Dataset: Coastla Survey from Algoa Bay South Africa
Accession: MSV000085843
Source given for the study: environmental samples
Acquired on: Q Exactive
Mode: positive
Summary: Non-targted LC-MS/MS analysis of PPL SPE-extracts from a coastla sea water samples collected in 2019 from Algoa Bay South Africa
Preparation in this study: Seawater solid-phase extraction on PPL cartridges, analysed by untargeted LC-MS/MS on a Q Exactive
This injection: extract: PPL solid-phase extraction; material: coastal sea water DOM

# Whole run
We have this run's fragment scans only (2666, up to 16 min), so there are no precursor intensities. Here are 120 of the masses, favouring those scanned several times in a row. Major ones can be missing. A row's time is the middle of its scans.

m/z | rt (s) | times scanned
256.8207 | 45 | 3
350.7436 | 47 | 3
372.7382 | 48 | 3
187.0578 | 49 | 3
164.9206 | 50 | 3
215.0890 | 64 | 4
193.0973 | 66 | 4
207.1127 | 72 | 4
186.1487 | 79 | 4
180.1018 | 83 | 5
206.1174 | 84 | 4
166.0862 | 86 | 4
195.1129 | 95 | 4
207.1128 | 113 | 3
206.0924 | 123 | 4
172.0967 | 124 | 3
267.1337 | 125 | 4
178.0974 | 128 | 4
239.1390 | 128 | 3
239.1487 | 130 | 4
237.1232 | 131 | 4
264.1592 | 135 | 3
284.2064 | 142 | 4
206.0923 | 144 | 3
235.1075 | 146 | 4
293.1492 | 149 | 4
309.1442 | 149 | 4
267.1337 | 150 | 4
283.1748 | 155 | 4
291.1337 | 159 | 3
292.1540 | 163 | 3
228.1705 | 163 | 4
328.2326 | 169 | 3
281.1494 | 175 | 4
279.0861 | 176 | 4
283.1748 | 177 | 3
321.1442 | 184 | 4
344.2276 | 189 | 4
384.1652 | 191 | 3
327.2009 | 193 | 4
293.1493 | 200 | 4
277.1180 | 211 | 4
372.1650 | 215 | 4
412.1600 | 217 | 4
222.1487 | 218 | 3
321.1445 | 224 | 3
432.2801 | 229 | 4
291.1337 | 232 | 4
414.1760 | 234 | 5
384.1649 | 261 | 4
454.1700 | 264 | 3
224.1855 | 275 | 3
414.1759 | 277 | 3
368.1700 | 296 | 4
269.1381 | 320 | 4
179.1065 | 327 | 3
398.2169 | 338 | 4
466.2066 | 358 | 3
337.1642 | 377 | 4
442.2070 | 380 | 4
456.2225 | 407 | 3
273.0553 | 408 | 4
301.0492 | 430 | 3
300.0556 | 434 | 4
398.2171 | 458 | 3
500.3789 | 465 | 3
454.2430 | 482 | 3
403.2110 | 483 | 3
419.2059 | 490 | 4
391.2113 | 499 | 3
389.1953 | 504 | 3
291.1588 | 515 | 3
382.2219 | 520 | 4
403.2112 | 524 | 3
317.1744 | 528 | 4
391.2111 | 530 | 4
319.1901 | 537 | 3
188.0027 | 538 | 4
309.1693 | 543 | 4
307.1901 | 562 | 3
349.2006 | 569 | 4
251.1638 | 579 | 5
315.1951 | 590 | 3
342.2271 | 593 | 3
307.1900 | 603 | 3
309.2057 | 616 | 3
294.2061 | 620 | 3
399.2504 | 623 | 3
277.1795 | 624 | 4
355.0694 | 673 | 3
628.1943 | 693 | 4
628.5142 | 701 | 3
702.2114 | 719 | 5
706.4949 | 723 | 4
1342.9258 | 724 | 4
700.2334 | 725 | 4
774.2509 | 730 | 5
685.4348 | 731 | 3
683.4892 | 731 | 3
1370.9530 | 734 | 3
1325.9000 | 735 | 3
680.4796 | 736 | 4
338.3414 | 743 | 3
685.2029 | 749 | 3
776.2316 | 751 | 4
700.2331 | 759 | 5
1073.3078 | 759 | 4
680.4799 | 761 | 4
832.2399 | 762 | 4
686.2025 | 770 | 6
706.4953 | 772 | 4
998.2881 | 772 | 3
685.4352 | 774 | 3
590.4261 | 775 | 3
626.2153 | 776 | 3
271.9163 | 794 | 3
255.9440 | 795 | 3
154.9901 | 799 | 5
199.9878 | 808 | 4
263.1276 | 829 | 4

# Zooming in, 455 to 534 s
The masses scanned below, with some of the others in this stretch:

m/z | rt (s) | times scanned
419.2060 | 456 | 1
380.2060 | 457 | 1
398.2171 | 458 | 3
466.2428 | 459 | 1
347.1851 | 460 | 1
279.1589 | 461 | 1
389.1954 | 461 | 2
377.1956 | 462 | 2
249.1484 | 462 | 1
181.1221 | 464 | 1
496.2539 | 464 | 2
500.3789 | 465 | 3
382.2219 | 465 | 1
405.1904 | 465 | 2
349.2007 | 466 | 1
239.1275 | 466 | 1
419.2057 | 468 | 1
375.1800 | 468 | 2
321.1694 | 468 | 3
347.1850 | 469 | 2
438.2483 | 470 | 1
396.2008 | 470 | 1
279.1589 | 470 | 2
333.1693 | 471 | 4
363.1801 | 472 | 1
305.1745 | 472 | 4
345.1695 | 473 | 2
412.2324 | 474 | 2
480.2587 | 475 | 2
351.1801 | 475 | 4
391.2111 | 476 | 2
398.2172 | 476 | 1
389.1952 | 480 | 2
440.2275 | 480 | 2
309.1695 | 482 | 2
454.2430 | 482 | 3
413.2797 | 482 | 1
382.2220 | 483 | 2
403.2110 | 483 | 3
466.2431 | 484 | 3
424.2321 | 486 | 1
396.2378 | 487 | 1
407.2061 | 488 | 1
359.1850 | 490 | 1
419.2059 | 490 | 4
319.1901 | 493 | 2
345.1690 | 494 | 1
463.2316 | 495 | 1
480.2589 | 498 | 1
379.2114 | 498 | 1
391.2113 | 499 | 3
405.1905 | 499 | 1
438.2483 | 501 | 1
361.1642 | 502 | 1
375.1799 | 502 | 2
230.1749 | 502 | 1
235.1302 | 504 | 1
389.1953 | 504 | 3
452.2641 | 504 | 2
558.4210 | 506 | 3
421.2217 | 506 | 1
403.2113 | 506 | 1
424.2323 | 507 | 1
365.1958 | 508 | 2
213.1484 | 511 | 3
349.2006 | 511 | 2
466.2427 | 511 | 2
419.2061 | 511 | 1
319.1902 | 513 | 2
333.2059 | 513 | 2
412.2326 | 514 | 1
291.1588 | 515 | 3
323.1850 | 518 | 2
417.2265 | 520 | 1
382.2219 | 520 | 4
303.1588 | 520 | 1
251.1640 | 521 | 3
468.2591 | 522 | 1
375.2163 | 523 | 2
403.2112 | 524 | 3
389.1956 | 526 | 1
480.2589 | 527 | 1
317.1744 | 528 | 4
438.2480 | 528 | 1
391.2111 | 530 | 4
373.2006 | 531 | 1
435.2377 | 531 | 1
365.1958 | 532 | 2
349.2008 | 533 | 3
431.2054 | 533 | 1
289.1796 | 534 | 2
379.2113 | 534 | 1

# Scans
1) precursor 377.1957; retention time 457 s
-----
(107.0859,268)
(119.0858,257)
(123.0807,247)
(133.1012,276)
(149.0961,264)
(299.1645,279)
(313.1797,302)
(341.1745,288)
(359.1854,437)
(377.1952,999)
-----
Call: The ion is C21H29O6+. Class: Prenol lipids.
Fragment ions: 107.0859 C8H11+; 119.0858 C9H11+; 149.0961 C10H13O+; 299.1645 C19H23O3+ (loss of C2H6O3); 313.1797 C20H25O3+ (loss of CH2O2 + H2O); 341.1745 C21H25O4+ (loss of 2 H2O); 359.1854 C21H27O5+ (loss of H2O); 377.1952 precursor

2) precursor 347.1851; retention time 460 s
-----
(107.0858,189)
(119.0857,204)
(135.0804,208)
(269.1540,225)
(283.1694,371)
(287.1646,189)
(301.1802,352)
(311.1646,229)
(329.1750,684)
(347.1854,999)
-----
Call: The ion is C20H27O5+.
Fragment ions: 107.0858 C8H11+; 119.0857 C9H11+; 269.1540 C18H21O2+ (loss of C2H6O3); 283.1694 C19H23O2+ (loss of CH2O2 + H2O); 287.1646 C18H23O3+ (loss of C2H4O2); 301.1802 C19H25O3+ (loss of CH2O2); 311.1646 C20H23O3+ (loss of 2 H2O); 329.1750 C20H25O4+ (loss of H2O); 347.1854 precursor

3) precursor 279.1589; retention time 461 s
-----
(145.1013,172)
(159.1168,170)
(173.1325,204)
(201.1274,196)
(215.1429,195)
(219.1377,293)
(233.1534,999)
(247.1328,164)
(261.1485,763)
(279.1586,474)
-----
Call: C16H23O4+; most likely C16H22O4 as [M+H]+. No structure assigned.
Fragment ions: 159.1168 C12H15+; 173.1325 C13H17+; 201.1274 C14H17O+ (loss of C2H6O3); 215.1429 C15H19O+ (loss of CH2O2 + H2O); 219.1377 C14H19O2+ (loss of C2H4O2); 233.1534 C15H21O2+ (loss of CH2O2); 247.1328 C15H19O3+ (loss of CH4O); 261.1485 C16H21O3+ (loss of H2O); 279.1586 precursor

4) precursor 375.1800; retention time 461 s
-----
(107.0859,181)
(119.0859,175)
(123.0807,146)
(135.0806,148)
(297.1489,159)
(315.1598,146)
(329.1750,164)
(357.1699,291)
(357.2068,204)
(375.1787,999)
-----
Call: The ion is C21H27O6+.
Fragment ions: 107.0859 C8H11+; 119.0859 C9H11+; 297.1489 C19H21O3+ (loss of C2H6O3); 315.1598 C19H23O4+ (loss of C2H4O2); 329.1750 C20H25O4+ (loss of CH2O2); 357.1699 C21H25O5+ (loss of H2O); 375.1787 precursor

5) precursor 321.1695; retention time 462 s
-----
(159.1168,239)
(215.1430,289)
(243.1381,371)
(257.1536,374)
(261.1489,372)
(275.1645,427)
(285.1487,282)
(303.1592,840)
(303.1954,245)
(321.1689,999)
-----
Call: The ion is C18H25O5+.
Fragment ions: 159.1168 C12H15+; 215.1430 C15H19O+; 243.1381 C16H19O2+ (loss of C2H6O3); 257.1536 C17H21O2+ (loss of CH2O2 + H2O); 261.1489 C16H21O3+ (loss of C2H4O2); 275.1645 C17H23O3+ (loss of CH2O2); 285.1487 C18H21O3+ (loss of 2 H2O); 303.1592 C18H23O4+ (loss of H2O); 321.1689 precursor

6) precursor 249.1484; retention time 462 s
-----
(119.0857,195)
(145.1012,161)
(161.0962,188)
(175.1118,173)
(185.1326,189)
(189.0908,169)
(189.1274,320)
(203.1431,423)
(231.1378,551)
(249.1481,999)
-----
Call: C15H21O3+; most likely C15H20O3 as [M+H]+. No structure assigned. Class: Prenol lipids.
Fragment ions: 119.0857 C9H11+; 175.1118 C12H15O+ (loss of C3H6O2); 185.1326 C14H17+ (loss of CH2O2 + H2O); 189.0908 C12H13O2+ (loss of C3H8O); 189.1274 C13H17O+ (loss of C2H4O2); 203.1431 C14H19O+ (loss of CH2O2); 231.1378 C15H19O2+ (loss of H2O); 249.1481 precursor

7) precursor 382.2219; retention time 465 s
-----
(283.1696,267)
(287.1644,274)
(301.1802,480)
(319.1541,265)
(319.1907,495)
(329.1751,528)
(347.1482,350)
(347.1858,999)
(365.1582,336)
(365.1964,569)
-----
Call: C20H32NO6+; most likely C20H28O6 as [M+NH4]+. No structure assigned.
Fragment ions: 283.1696 C19H23O2+; 287.1644 C18H23O3+; 301.1802 C19H25O3+; 319.1541 C18H23O5+; 319.1907 C19H27O4+ (loss of CH5NO2); 329.1751 C20H25O4+ (loss of 2 H2O + NH3); 347.1858 C20H27O5+ (loss of H2O + NH3); 365.1964 C20H29O6+ (loss of NH3)

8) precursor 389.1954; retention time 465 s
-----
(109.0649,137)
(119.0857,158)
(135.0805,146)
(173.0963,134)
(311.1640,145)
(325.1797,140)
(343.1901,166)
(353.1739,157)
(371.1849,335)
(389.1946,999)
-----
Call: The ion is C22H29O6+.
Fragment ions: 109.0649 C7H9O+; 119.0857 C9H11+; 311.1640 C20H23O3+ (loss of C2H6O3); 325.1797 C21H25O3+ (loss of CH2O2 + H2O); 343.1901 C21H27O4+ (loss of CH2O2); 353.1739 C22H25O4+ (loss of 2 H2O); 371.1849 C22H27O5+ (loss of H2O); 389.1946 precursor

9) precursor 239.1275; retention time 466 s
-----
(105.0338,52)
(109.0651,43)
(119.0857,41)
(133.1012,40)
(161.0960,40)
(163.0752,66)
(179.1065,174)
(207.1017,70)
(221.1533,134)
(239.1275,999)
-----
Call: C13H19O4+; most likely C13H18O4 as [M+H]+. No structure assigned.
Fragment ions: 105.0338 C7H5O+; 109.0651 C7H9O+; 119.0857 C9H11+; 163.0752 C10H11O2+ (loss of C3H8O2); 179.1065 C11H15O2+ (loss of C2H4O2); 207.1017 C12H15O3+ (loss of CH4O); 239.1275 precursor

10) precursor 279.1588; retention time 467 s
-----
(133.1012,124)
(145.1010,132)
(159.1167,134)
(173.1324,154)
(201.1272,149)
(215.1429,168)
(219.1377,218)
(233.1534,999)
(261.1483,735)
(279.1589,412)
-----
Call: C16H23O4+; most likely C16H22O4 as [M+H]+. No structure assigned.
Fragment ions: 159.1167 C12H15+; 173.1324 C13H17+; 201.1272 C14H17O+ (loss of C2H6O3); 215.1429 C15H19O+ (loss of CH2O2 + H2O); 219.1377 C14H19O2+ (loss of C2H4O2); 233.1534 C15H21O2+ (loss of CH2O2); 261.1483 C16H21O3+ (loss of H2O); 279.1589 precursor

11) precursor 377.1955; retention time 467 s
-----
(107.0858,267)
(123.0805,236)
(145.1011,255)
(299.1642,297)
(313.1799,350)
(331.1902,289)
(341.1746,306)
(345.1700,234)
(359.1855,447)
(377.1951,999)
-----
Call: The ion is C21H29O6+.
Fragment ions: 107.0858 C8H11+; 299.1642 C19H23O3+ (loss of C2H6O3); 313.1799 C20H25O3+ (loss of CH2O2 + H2O); 331.1902 C20H27O4+ (loss of CH2O2); 341.1746 C21H25O4+ (loss of 2 H2O); 345.1700 C20H25O5+ (loss of CH4O); 359.1855 C21H27O5+ (loss of H2O); 377.1951 precursor

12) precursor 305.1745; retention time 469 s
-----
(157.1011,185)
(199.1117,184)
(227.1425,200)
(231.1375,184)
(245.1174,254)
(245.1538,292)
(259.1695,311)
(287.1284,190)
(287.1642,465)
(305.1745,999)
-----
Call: The ion is C18H25O4+.
Fragment ions: 157.1011 C12H13+; 199.1117 C14H15O+; 227.1425 C16H19O+ (loss of C2H6O3); 231.1375 C15H19O2+ (loss of C3H6O2); 245.1174 C15H17O3+ (loss of C3H8O); 245.1538 C16H21O2+ (loss of C2H4O2); 259.1695 C17H23O2+ (loss of CH2O2); 287.1642 C18H23O3+ (loss of H2O); 305.1745 precursor

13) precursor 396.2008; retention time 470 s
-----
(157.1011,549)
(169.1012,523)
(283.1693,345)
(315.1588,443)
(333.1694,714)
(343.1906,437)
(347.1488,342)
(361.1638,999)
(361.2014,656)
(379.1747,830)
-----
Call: C20H30NO7+; most likely C20H26O7 as [M+NH4]+. No structure assigned.
Fragment ions: 157.1011 C12H13+; 169.1012 C13H13+; 283.1693 C19H23O2+; 315.1588 C19H23O4+; 333.1694 C19H25O5+ (loss of CH5NO2); 347.1488 C19H23O6+; 361.1638 C20H25O6+ (loss of H2O + NH3); 379.1747 C20H27O7+ (loss of NH3)

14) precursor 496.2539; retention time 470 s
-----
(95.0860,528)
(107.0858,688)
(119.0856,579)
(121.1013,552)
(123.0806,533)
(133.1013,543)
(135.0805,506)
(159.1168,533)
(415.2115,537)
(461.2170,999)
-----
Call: C25H38NO9+; most likely C25H34O9 as [M+NH4]+. No structure assigned.
Fragment ions: 95.0860 C7H11+; 107.0858 C8H11+; 119.0856 C9H11+; 159.1168 C12H15+; 415.2115 C24H31O6+; 461.2170 C25H33O8+ (loss of H2O + NH3)

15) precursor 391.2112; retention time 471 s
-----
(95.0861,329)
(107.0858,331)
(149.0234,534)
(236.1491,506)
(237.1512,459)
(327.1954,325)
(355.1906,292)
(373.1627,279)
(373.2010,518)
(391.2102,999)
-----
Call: C22H31O6+; most likely C22H30O6 as [M+H]+. No structure assigned.
Candidates for C22H30O6 [M+H]+, with the chance of each: 46% Neoquassin, COC1=CC(C)C2CC3OC(O)CC4C(C)=C(OC)C(=O)C(C2(C)C1=O)C34C; 4% Picrasin D, COC1=CC(C)C2CC3OC(=O)CC4C(C)C5OCOC5C(C2(C)C1=O)C34C; 50% not listed
Fragment ions: 95.0861 C7H11+; 107.0858 C8H11+; 149.0234 C8H5O3+; 327.1954 C21H27O3+ (loss of CH2O2 + H2O); 355.1906 C22H27O4+ (loss of 2 H2O); 373.2010 C22H29O5+ (loss of H2O); 391.2102 precursor

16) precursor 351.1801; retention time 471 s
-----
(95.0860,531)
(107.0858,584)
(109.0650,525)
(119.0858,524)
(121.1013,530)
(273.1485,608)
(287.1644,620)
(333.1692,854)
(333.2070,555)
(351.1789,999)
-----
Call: C19H27O6+; most likely C19H26O6 as [M+H]+. No structure assigned.
Fragment ions: 95.0860 C7H11+; 107.0858 C8H11+; 109.0650 C7H9O+; 119.0858 C9H11+; 273.1485 C17H21O3+ (loss of C2H6O3); 287.1644 C18H23O3+ (loss of CH2O2 + H2O); 333.1692 C19H25O5+ (loss of H2O); 351.1789 precursor

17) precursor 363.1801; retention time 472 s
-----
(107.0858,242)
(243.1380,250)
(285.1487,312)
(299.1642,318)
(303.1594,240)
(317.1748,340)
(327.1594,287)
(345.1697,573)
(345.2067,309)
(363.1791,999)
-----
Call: The ion is C20H27O6+.
Fragment ions: 107.0858 C8H11+; 243.1380 C16H19O2+; 285.1487 C18H21O3+ (loss of C2H6O3); 299.1642 C19H23O3+ (loss of CH2O2 + H2O); 303.1594 C18H23O4+ (loss of C2H4O2); 317.1748 C19H25O4+ (loss of CH2O2); 327.1594 C20H23O4+ (loss of 2 H2O); 345.1697 C20H25O5+ (loss of H2O); 363.1791 precursor

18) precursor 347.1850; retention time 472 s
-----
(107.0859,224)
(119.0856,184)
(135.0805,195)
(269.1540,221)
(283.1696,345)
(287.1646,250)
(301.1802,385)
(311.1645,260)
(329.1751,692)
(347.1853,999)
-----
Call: The ion is C20H27O5+.
Fragment ions: 107.0859 C8H11+; 119.0856 C9H11+; 269.1540 C18H21O2+ (loss of C2H6O3); 283.1696 C19H23O2+ (loss of CH2O2 + H2O); 287.1646 C18H23O3+ (loss of C2H4O2); 301.1802 C19H25O3+ (loss of CH2O2); 311.1645 C20H23O3+ (loss of 2 H2O); 329.1751 C20H25O4+ (loss of H2O); 347.1853 precursor

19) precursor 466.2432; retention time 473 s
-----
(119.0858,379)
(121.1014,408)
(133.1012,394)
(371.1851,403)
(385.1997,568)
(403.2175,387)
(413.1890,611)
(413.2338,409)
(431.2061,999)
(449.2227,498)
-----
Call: C24H36NO8+; most likely C24H32O8 as [M+NH4]+. No structure assigned.
Fragment ions: 119.0858 C9H11+; 371.1851 C22H27O5+; 431.2061 C24H31O7+ (loss of H2O + NH3)

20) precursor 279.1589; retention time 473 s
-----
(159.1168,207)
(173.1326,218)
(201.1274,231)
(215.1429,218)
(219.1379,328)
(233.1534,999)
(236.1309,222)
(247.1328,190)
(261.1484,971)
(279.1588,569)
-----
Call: C16H23O4+; most likely C16H22O4 as [M+H]+. No structure assigned.
Fragment ions: 159.1168 C12H15+; 173.1326 C13H17+; 201.1274 C14H17O+ (loss of C2H6O3); 215.1429 C15H19O+ (loss of CH2O2 + H2O); 219.1379 C14H19O2+ (loss of C2H4O2); 233.1534 C15H21O2+ (loss of CH2O2); 247.1328 C15H19O3+ (loss of CH4O); 261.1484 C16H21O3+ (loss of H2O); 279.1588 precursor

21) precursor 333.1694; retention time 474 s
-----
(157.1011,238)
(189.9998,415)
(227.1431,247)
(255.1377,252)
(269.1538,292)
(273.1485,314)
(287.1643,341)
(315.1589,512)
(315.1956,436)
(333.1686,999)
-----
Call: The ion is C19H25O5+.
Fragment ions: 157.1011 C12H13+; 227.1431 C16H19O+; 255.1377 C17H19O2+ (loss of C2H6O3); 269.1538 C18H21O2+ (loss of CH2O2 + H2O); 273.1485 C17H21O3+ (loss of C2H4O2); 287.1643 C18H23O3+ (loss of CH2O2); 315.1589 C19H23O4+ (loss of H2O); 333.1686 precursor

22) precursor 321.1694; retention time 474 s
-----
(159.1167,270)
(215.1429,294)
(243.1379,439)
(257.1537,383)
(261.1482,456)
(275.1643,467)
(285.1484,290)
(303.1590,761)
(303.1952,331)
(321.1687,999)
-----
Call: The ion is C18H25O5+.
Fragment ions: 159.1167 C12H15+; 215.1429 C15H19O+; 243.1379 C16H19O2+ (loss of C2H6O3); 257.1537 C17H21O2+ (loss of CH2O2 + H2O); 261.1482 C16H21O3+ (loss of C2H4O2); 275.1643 C17H23O3+ (loss of CH2O2); 285.1484 C18H21O3+ (loss of 2 H2O); 303.1590 C18H23O4+ (loss of H2O); 321.1687 precursor

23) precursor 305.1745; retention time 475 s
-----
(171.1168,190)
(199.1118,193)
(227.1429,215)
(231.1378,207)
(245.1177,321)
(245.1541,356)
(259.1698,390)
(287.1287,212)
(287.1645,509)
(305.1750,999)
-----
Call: The ion is C18H25O4+.
Fragment ions: 171.1168 C13H15+; 199.1118 C14H15O+; 227.1429 C16H19O+ (loss of C2H6O3); 231.1378 C15H19O2+ (loss of C3H6O2); 245.1177 C15H17O3+ (loss of C3H8O); 245.1541 C16H21O2+ (loss of C2H4O2); 259.1698 C17H23O2+ (loss of CH2O2); 287.1645 C18H23O3+ (loss of H2O); 305.1750 precursor

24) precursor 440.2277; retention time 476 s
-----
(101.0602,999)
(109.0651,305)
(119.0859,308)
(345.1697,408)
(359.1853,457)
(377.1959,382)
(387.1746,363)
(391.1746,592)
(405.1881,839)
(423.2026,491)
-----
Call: C22H34NO8+; most likely C22H30O8 as [M+NH4]+. No structure assigned.
Fragment ions: 101.0602 C5H9O2+; 109.0651 C7H9O+; 119.0859 C9H11+; 345.1697 C20H25O5+; 359.1853 C21H27O5+; 377.1959 C21H29O6+ (loss of CH5NO2); 391.1746 C21H27O7+; 423.2026 C22H31O8+ (loss of NH3)

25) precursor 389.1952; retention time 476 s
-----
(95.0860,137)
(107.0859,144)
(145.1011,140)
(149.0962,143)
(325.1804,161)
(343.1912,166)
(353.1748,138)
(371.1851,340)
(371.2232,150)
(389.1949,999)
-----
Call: The ion is C22H29O6+.
Fragment ions: 95.0860 C7H11+; 107.0859 C8H11+; 149.0962 C10H13O+; 325.1804 C21H25O3+ (loss of CH2O2 + H2O); 343.1912 C21H27O4+ (loss of CH2O2); 353.1748 C22H25O4+ (loss of 2 H2O); 371.1851 C22H27O5+ (loss of H2O); 389.1949 precursor

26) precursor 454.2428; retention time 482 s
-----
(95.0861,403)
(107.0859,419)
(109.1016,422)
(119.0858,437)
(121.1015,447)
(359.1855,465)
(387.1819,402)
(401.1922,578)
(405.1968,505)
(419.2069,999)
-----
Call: The ion is C23H36NO8+.
Fragment ions: 95.0861 C7H11+; 107.0859 C8H11+; 109.1016 C8H13+; 119.0858 C9H11+; 359.1855 C21H27O5+; 419.2069 C23H31O7+ (loss of H2O + NH3)

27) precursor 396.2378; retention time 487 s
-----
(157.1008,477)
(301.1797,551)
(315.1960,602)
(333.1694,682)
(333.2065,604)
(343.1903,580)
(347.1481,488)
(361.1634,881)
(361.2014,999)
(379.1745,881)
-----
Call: C21H34NO6+; most likely C21H30O6 as [M+NH4]+. No structure assigned.
Fragment ions: 157.1008 C12H13+; 301.1797 C19H25O3+; 315.1960 C20H27O3+; 333.1694 C19H25O5+; 333.2065 C20H29O4+ (loss of CH5NO2); 343.1903 C21H27O4+ (loss of 2 H2O + NH3); 361.2014 C21H29O5+ (loss of H2O + NH3)

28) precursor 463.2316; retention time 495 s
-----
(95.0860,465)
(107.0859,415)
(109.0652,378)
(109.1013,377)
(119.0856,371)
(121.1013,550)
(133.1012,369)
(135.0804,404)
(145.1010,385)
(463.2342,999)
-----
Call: The ion is C25H35O8+.
Fragment ions: 95.0860 C7H11+; 107.0859 C8H11+; 109.0652 C7H9O+; 109.1013 C8H13+; 119.0856 C9H11+; 463.2342 precursor

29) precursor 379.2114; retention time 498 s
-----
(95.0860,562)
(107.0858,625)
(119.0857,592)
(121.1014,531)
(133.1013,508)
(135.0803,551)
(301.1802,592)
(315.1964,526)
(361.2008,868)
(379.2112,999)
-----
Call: C21H31O6+; most likely C21H30O6 as [M+H]+. No structure assigned.
Fragment ions: 95.0860 C7H11+; 107.0858 C8H11+; 119.0857 C9H11+; 301.1802 C19H25O3+ (loss of C2H6O3); 315.1964 C20H27O3+ (loss of CH2O2 + H2O); 361.2008 C21H29O5+ (loss of H2O); 379.2112 precursor

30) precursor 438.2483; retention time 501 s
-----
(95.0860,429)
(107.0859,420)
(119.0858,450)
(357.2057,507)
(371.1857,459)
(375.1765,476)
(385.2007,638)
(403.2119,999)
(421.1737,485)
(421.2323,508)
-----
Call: The ion is C23H36NO7+.
Fragment ions: 95.0860 C7H11+; 107.0859 C8H11+; 119.0858 C9H11+; 357.2057 C22H29O4+; 371.1857 C22H27O5+; 385.2007 C23H29O5+ (loss of 2 H2O + NH3); 403.2119 C23H31O6+ (loss of H2O + NH3)

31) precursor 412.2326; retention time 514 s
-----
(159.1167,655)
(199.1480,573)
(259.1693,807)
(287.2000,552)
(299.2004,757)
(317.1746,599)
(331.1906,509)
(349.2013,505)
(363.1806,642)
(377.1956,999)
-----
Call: The ion is C21H34NO7+.
Fragment ions: 159.1167 C12H15+; 199.1480 C15H19+; 259.1693 C17H23O2+; 287.2000 C19H27O2+; 299.2004 C20H27O2+; 317.1746 C19H25O4+; 331.1906 C20H27O4+; 349.2013 C20H29O5+ (loss of CH5NO2); 363.1806 C20H27O6+; 377.1956 C21H29O6+ (loss of H2O + NH3)

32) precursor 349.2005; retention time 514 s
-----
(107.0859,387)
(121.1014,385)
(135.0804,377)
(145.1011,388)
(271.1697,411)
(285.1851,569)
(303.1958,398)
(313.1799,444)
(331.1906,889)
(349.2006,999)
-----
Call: The ion is C20H29O5+.
Fragment ions: 107.0859 C8H11+; 271.1697 C18H23O2+ (loss of C2H6O3); 285.1851 C19H25O2+ (loss of CH2O2 + H2O); 303.1958 C19H27O3+ (loss of CH2O2); 313.1799 C20H25O3+ (loss of 2 H2O); 331.1906 C20H27O4+ (loss of H2O); 349.2006 precursor

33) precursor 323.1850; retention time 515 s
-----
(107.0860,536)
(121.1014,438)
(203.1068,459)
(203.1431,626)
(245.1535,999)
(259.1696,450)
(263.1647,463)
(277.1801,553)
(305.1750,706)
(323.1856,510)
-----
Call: The ion is C18H27O5+.
Fragment ions: 107.0860 C8H11+; 203.1068 C13H15O2+; 203.1431 C14H19O+; 245.1535 C16H21O2+ (loss of C2H6O3); 259.1696 C17H23O2+ (loss of CH2O2 + H2O); 263.1647 C16H23O3+ (loss of C2H4O2); 277.1801 C17H25O3+ (loss of CH2O2); 305.1750 C18H25O4+ (loss of H2O); 323.1856 precursor

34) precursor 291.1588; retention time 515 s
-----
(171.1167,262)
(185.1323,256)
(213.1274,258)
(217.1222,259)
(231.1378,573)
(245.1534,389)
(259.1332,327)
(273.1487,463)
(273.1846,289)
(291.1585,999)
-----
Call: The ion is C17H23O4+.
Fragment ions: 171.1167 C13H15+; 185.1323 C14H17+; 213.1274 C15H17O+ (loss of C2H6O3); 217.1222 C14H17O2+ (loss of C3H6O2); 231.1378 C15H19O2+ (loss of C2H4O2); 245.1534 C16H21O2+ (loss of CH2O2); 259.1332 C16H19O3+ (loss of CH4O); 273.1487 C17H21O3+ (loss of H2O); 291.1585 precursor

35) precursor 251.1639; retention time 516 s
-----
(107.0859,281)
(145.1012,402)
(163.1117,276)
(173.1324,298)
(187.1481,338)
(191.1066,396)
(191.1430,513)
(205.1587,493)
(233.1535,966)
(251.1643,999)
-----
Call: The ion is C15H23O3+.
Fragment ions: 107.0859 C8H11+; 163.1117 C11H15O+ (loss of C4H8O2); 173.1324 C13H17+ (loss of C2H6O3); 187.1481 C14H19+ (loss of CH2O2 + H2O); 191.1066 C12H15O2+ (loss of C3H8O); 191.1430 C13H19O+ (loss of C2H4O2); 205.1587 C14H21O+ (loss of CH2O2); 233.1535 C15H21O2+ (loss of H2O); 251.1643 precursor

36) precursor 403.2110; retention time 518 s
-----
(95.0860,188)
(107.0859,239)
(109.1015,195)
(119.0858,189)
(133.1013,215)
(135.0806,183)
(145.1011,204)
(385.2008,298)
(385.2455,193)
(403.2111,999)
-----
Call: The ion is C23H31O6+.
Fragment ions: 95.0860 C7H11+; 107.0859 C8H11+; 109.1015 C8H13+; 119.0858 C9H11+; 385.2008 C23H29O5+ (loss of H2O); 403.2111 precursor

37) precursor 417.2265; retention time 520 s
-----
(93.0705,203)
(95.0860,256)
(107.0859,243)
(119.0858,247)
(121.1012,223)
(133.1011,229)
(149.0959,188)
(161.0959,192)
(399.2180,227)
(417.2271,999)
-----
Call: The ion is C24H33O6+.
Fragment ions: 93.0705 C7H9+; 95.0860 C7H11+; 107.0859 C8H11+; 119.0858 C9H11+; 149.0959 C10H13O+; 399.2180 C24H31O5+ (loss of H2O); 417.2271 precursor

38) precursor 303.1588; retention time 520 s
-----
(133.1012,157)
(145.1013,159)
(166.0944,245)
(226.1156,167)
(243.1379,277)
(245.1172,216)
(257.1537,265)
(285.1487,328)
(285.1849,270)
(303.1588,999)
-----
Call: The ion is C18H23O4+.
Fragment ions: 243.1379 C16H19O2+ (loss of C2H4O2); 245.1172 C15H17O3+ (loss of C3H6O); 257.1537 C17H21O2+ (loss of CH2O2); 285.1487 C18H21O3+ (loss of H2O); 303.1588 precursor

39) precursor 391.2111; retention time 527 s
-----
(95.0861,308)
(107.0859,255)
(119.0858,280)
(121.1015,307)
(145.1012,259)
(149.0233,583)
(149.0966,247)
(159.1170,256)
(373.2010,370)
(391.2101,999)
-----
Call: C22H31O6+; most likely C22H30O6 as [M+H]+. No structure assigned.
Candidates for C22H30O6 [M+H]+, with the chance of each: 37% Neoquassin, COC1=CC(C)C2CC3OC(O)CC4C(C)=C(OC)C(=O)C(C2(C)C1=O)C34C; 5% COC1=CC(C)C2CC(O)C3(C)C(CC=O)C(C)=C(OC)C(=O)C3C2(C)C1=O; 3% Picrasin D, COC1=CC(C)C2CC3OC(=O)CC4C(C)C5OCOC5C(C2(C)C1=O)C34C; 55% not listed
Fragment ions: 95.0861 C7H11+; 107.0859 C8H11+; 119.0858 C9H11+; 149.0233 C8H5O3+; 149.0966 C10H13O+; 159.1170 C12H15+; 373.2010 C22H29O5+ (loss of H2O); 391.2101 precursor

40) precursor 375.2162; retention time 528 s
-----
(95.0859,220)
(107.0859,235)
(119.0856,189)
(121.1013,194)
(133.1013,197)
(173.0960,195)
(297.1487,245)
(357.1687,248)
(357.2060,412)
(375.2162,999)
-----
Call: The ion is C22H31O5+.
Fragment ions: 95.0859 C7H11+; 107.0859 C8H11+; 119.0856 C9H11+; 297.1487 C19H21O3+; 357.2060 C22H29O4+ (loss of H2O); 375.2162 precursor

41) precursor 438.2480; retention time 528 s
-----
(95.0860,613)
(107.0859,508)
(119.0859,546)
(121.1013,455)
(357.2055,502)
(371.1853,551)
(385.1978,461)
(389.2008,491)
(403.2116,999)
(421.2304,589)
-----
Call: C23H36NO7+; most likely C23H32O7 as [M+NH4]+. No structure assigned.
Fragment ions: 95.0860 C7H11+; 107.0859 C8H11+; 119.0859 C9H11+; 357.2055 C22H29O4+; 371.1853 C22H27O5+; 403.2116 C23H31O6+ (loss of H2O + NH3)

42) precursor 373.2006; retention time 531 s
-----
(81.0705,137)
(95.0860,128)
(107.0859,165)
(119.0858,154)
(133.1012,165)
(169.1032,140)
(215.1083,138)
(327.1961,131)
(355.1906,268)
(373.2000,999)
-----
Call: Elutes with scan 39, and the two masses fit one molecule, C22H30O6, as [M+H]+ there and [M+H-H2O]+ here. So this ion is probably C22H29O5+.
Fragment ions: 81.0705 C6H9+; 95.0860 C7H11+; 107.0859 C8H11+; 119.0858 C9H11+; 327.1961 C21H27O3+ (loss of CH2O2); 355.1906 C22H27O4+ (loss of H2O); 373.2000 precursor

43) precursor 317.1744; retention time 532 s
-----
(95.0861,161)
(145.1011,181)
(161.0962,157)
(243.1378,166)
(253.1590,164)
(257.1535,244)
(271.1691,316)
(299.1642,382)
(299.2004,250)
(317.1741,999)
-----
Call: The ion is C19H25O4+.
Fragment ions: 95.0861 C7H11+; 243.1378 C16H19O2+ (loss of C3H6O2); 253.1590 C18H21O+ (loss of CH2O2 + H2O); 257.1535 C17H21O2+ (loss of C2H4O2); 271.1691 C18H23O2+ (loss of CH2O2); 299.1642 C19H23O3+ (loss of H2O); 317.1741 precursor

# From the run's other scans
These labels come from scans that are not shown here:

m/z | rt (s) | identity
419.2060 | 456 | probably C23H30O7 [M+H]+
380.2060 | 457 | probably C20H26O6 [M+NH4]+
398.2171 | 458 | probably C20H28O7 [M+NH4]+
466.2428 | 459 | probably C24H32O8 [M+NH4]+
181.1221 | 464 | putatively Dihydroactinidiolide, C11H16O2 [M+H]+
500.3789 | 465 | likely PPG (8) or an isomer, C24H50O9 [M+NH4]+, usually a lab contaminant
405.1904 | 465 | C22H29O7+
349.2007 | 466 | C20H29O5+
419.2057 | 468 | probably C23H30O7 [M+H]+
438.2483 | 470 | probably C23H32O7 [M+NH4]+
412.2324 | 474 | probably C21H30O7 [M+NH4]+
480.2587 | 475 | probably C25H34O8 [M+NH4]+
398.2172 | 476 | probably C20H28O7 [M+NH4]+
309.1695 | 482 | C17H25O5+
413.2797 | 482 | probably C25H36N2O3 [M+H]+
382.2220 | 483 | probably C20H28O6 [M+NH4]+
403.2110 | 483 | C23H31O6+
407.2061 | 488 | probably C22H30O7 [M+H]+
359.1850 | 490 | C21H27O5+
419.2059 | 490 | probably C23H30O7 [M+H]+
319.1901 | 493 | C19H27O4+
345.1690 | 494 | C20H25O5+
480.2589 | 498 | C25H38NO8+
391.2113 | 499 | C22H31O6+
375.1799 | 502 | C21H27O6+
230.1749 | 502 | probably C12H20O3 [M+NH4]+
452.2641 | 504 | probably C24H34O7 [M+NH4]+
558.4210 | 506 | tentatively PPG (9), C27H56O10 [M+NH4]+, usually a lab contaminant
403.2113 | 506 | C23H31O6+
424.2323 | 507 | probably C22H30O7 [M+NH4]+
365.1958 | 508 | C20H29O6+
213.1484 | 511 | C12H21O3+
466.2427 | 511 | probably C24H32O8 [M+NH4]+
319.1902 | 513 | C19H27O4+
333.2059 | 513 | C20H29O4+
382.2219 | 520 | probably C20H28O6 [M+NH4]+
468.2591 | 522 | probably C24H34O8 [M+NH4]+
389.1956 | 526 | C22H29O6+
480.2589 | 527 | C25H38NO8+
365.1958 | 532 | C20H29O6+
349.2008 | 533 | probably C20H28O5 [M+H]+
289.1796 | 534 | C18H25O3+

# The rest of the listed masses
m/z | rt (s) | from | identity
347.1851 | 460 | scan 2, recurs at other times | C20H27O5+ (perhaps background, or a peak's tail)
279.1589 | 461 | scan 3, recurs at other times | probably C16H22O4 [M+H]+ (perhaps background, or a peak's tail)
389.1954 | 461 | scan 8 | C22H29O6+
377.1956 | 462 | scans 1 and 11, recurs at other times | C21H29O6+ (perhaps background, or a peak's tail)
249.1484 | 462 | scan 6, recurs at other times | probably C15H20O3 [M+H]+ (perhaps background, or a peak's tail)
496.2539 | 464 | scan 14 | probably C25H34O9 [M+NH4]+
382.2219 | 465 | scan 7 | probably C20H28O6 [M+NH4]+
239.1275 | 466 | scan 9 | probably C13H18O4 [M+H]+
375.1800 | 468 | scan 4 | C21H27O6+
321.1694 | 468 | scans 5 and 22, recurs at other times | C18H25O5+ (perhaps background, or a peak's tail)
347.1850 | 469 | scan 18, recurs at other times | C20H27O5+ (perhaps background, or a peak's tail)
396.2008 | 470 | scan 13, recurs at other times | probably C20H26O7 [M+NH4]+ (perhaps background, or a peak's tail)
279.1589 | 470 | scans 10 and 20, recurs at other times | probably C16H22O4 [M+H]+ (perhaps background, or a peak's tail)
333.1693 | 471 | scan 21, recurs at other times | C19H25O5+ (perhaps background, or a peak's tail)
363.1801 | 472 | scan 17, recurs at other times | C20H27O6+ (perhaps background, or a peak's tail)
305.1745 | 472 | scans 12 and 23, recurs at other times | C18H25O4+ (perhaps background, or a peak's tail)
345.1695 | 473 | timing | probably [M+H-2H2O]+ of the molecule that gives 398.2172 (C20H28O7)
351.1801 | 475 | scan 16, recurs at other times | probably C19H26O6 [M+H]+ (perhaps background, or a peak's tail)
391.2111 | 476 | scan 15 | probably C22H30O6 [M+H]+
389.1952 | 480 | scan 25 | C22H29O6+
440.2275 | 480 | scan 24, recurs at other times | probably C22H30O8 [M+NH4]+ (perhaps background, or a peak's tail)
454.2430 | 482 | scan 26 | C23H36NO8+
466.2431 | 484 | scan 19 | probably C24H32O8 [M+NH4]+
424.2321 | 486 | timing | probably [M+NH4]+ of the molecule that gives 407.2061 (C22H30O7)
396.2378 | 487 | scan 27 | probably C21H30O6 [M+NH4]+
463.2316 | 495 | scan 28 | C25H35O8+
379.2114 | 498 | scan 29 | probably C21H30O6 [M+H]+
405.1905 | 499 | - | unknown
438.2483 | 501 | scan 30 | C23H36NO7+
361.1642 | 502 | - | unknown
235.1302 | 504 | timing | probably [M+Na]+ of the molecule that gives 230.1749 (C12H20O3)
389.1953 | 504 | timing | probably [M+H-H2O]+ of the molecule that gives 424.2323 (C22H30O7)
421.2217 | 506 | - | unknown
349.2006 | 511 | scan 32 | C20H29O5+
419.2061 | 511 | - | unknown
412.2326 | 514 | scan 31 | C21H34NO7+
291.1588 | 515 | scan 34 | C17H23O4+
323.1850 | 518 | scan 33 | C18H27O5+
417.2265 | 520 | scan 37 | C24H33O6+
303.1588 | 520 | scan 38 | C18H23O4+
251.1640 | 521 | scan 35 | C15H23O3+
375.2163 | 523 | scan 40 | C22H31O5+
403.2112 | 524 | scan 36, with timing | probably [M+H-H2O]+ of the molecule that gives 438.2480 (C23H32O7)
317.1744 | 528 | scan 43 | C19H25O4+
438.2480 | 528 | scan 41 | probably C23H32O7 [M+NH4]+
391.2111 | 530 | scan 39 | probably C22H30O6 [M+H]+
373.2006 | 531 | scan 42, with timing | probably [M+H-H2O]+ of the molecule that gives 391.2111 (C22H30O6)
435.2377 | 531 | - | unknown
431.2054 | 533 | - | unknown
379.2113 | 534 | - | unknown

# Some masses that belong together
- At 476 s, 2 masses probably come from one molecule, C20H28O7: 398.2172 [M+NH4]+ and 345.1695 [M+H-2H2O]+.
- At 488 s, 2 masses probably come from one molecule, C22H30O7: 407.2061 [M+H]+ and 424.2321 [M+NH4]+.
- At 502 s, 2 masses probably come from one molecule, C12H20O3: 230.1749 [M+NH4]+ and 235.1302 [M+Na]+.
- At 507 s, 2 masses probably come from one molecule, C22H30O7: 424.2323 [M+NH4]+ and 389.1953 [M+H-H2O]+.
- At 528 s, 2 masses probably come from one molecule, C23H32O7: 438.2480 [M+NH4]+ and 403.2112 [M+H-H2O]+.
- At 530 s, 2 masses probably come from one molecule, C22H30O6: 391.2111 [M+H]+ and 373.2006 [M+H-H2O]+.